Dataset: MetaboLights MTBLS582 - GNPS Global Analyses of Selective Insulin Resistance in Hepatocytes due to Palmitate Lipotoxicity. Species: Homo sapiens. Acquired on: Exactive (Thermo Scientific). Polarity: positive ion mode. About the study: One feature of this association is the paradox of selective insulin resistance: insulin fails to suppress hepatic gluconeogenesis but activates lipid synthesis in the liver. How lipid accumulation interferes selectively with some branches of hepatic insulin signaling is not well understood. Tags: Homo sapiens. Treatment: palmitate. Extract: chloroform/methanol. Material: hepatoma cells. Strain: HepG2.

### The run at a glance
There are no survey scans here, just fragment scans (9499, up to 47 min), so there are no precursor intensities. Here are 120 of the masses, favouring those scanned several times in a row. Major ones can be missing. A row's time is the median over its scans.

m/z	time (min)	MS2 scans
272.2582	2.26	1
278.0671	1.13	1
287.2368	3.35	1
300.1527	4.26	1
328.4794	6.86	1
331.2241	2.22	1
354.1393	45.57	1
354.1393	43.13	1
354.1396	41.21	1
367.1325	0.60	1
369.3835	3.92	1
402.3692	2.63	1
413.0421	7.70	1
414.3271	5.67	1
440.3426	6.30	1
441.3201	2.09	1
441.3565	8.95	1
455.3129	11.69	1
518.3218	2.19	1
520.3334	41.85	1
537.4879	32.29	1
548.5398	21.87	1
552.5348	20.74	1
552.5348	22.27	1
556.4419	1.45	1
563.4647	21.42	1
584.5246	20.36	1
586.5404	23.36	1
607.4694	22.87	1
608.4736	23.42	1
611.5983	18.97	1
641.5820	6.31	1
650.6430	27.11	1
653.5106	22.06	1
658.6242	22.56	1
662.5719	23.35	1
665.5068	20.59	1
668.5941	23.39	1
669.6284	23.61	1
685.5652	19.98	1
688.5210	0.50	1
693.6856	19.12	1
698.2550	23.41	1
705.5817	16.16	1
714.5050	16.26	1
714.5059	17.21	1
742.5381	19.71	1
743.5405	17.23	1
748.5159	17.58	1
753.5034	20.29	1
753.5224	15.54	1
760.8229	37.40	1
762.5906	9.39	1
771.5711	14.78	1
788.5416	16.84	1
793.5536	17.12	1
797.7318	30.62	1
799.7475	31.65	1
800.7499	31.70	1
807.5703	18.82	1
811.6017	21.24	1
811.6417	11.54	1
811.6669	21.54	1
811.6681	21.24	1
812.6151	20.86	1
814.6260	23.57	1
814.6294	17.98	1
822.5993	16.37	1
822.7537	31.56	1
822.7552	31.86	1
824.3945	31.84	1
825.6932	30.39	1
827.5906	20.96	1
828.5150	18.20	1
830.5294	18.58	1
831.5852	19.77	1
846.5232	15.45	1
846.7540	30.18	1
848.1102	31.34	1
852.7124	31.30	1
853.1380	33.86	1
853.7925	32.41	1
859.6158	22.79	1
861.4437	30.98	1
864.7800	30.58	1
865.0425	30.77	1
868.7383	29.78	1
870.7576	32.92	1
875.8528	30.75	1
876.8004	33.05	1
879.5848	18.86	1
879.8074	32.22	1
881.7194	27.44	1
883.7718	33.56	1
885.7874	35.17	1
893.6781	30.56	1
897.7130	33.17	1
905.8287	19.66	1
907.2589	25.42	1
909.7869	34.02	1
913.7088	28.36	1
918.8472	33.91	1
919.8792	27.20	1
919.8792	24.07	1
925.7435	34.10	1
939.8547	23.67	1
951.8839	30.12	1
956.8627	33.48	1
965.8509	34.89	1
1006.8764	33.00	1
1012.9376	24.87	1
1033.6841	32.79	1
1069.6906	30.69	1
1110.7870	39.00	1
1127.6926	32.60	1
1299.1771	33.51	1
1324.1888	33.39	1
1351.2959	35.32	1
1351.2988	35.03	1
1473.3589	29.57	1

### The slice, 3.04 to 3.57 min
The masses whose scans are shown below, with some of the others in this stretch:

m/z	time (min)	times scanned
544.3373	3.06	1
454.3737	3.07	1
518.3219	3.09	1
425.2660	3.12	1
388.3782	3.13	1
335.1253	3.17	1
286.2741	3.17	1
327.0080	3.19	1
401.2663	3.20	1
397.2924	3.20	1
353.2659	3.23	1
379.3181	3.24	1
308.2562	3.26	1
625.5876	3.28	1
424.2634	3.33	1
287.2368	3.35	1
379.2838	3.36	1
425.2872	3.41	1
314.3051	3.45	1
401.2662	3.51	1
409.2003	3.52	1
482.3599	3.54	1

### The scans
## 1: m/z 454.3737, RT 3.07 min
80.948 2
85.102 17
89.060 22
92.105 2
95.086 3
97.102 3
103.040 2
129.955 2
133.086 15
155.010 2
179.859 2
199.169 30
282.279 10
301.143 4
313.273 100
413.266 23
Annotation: Tentative composition C23H52NO7+. This spectrum alone may not be enough to confirm it. Much of the strong signal is not assigned to this ion.

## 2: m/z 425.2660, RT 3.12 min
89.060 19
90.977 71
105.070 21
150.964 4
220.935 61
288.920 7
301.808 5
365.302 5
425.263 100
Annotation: Fragments with one fitting formula: 105.070 C8H9+, 89.060 C4H9O2+.

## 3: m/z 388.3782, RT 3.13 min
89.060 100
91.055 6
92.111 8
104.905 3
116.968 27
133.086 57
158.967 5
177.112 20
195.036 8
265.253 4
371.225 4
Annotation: Fragments with one fitting formula: 133.086 C6H13O3+, 91.055 C7H7+, 89.060 C4H9O2+.

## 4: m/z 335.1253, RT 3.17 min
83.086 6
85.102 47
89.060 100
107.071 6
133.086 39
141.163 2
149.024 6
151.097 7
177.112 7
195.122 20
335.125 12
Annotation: [M+Na]+ of C19H20O4; a weak lead is c1cc(OCC2CO2)ccc1Cc1ccc(OCC2CO2)cc1 or something close to it. Another ion of the same compound would help confirm this.
Peak assignments:
  335.125 precursor
  149.024 C8H5O3+
  107.071 C4H11O3+
  85.102 C6H13+
  83.086 C6H11+

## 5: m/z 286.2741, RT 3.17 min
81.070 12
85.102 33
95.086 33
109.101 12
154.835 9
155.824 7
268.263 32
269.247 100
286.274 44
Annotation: Ion formula C17H36NO2+; adduct and structure open.

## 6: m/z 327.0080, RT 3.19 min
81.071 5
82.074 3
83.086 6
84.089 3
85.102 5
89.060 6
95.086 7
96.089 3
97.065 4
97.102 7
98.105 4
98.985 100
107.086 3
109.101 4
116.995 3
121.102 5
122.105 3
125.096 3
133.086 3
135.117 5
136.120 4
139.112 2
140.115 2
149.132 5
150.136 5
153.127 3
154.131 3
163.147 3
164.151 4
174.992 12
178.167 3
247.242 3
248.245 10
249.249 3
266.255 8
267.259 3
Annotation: Likely formula C9H18Cl3O4P ([M+H]+, ion C9H19Cl3O4P+).
Structure candidates for C9H18Cl3O4P [M+H]+, most likely first:
  Tris(1-chloro-2-propyl)phosphate, CC(CCl)OP(=O)(OC(C)CCl)OC(C)CCl 0.21
  Tris(2-chloropropyl) phosphate, CC(Cl)COP(=O)(OCC(C)Cl)OCC(C)Cl 0.07
  other 0.72
Peak assignments:
  121.102 C9H13+
  97.102 C7H13+
  95.086 C7H11+
  85.102 C6H13+
  83.086 C6H11+
  81.071 C6H9+

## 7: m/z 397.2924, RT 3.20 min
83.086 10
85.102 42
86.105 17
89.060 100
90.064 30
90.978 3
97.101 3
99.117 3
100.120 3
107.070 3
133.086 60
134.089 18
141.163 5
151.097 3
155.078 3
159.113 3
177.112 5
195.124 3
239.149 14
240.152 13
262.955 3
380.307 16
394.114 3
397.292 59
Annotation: Fragments with one fitting formula: 89.060 C4H9O2+, 85.102 C6H13+, 83.086 C6H11+.

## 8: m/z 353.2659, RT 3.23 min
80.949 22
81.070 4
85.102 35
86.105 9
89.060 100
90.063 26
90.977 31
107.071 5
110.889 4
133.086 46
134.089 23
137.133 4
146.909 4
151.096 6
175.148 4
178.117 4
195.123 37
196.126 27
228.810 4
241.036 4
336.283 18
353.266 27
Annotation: Fragments with one fitting formula: 133.086 C6H13O3+, 107.071 C4H11O3+, 89.060 C4H9O2+, 85.102 C6H13+.

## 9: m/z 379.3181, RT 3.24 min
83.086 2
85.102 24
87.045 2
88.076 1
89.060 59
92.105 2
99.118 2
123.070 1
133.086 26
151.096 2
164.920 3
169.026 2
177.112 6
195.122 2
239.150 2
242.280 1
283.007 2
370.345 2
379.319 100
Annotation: Tentative composition C22H44NaO3+.
Peak assignments:
  379.319 precursor
  85.102 C6H13+

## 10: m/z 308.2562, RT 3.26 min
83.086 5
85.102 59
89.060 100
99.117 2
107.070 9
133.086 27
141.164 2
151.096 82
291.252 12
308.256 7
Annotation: [M+Na]+ of C17H35NO2; a weak lead is Pentadecanoyl Ethanolamide, CCCCCCCCCCCCCCC(=O)NCCO or something close to it. Another ion of the same compound would help confirm this.
Peak assignments:
  308.256 precursor
  85.102 C6H13+
  83.086 C6H11+

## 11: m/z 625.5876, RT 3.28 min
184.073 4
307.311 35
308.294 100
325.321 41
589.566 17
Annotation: Ion formula C38H77N2O4+; adduct and structure open.

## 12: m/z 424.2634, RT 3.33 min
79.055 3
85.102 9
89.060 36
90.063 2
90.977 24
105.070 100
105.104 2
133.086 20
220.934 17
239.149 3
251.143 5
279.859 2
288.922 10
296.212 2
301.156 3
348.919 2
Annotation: Fragments with one fitting formula: 105.070 C8H9+, 89.060 C4H9O2+, 85.102 C6H13+.

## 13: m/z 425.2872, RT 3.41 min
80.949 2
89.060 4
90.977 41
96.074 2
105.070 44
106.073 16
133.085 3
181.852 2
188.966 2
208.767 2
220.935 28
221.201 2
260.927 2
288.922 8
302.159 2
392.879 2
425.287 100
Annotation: Fragments with one fitting formula: 105.070 C8H9+, 89.060 C4H9O2+.

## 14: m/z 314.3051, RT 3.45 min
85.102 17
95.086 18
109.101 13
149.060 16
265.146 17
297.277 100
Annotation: Ion formula C19H40NO2+; adduct and structure open.

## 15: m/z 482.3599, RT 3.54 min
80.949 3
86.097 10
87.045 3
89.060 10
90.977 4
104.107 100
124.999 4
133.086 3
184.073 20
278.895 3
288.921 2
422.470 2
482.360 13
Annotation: Likely the lipid LPC O-16:0 (C24H52NO6P, [M+H]+).
Peak assignments:
  482.360 precursor
  184.073 C5H15NO4P+
  104.107 C5H14NO+
  86.097 C5H12N+

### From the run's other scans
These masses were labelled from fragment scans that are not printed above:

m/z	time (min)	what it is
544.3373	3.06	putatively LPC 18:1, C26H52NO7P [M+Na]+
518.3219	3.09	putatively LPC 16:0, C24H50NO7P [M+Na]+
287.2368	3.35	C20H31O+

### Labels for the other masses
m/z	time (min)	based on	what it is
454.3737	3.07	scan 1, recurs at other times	tentatively C23H52NO7+ (the spectrum may be mixed) (perhaps background, or a peak's tail)
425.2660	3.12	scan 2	unknown
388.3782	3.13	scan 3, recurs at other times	unknown (perhaps background, or a peak's tail)
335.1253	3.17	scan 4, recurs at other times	tentatively c1cc(OCC2CO2)ccc1Cc1ccc(OCC2CO2)cc1 or an isomer, C19H20O4 [M+Na]+, usually a lab contaminant (perhaps background, or a peak's tail)
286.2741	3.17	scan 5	probably C17H36NO2+
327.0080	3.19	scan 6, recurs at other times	probably C9H18Cl3O4P [M+H]+ (perhaps background, or a peak's tail)
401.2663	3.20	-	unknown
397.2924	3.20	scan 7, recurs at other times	unknown (perhaps background, or a peak's tail)
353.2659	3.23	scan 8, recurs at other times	unknown (perhaps background, or a peak's tail)
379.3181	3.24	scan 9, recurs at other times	tentatively C22H44NaO3+ (perhaps background, or a peak's tail)
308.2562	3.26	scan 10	tentatively Pentadecanoyl Ethanolamide or an isomer, C17H35NO2 [M+Na]+
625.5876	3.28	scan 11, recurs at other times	probably C38H77N2O4+ (perhaps background, or a peak's tail)
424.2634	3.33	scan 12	unknown
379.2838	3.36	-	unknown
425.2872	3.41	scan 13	unknown
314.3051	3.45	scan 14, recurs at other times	probably C19H40NO2+ (perhaps background, or a peak's tail)
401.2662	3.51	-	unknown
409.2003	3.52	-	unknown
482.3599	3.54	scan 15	likely LPC O-16:0, C24H52NO6P [M+H]+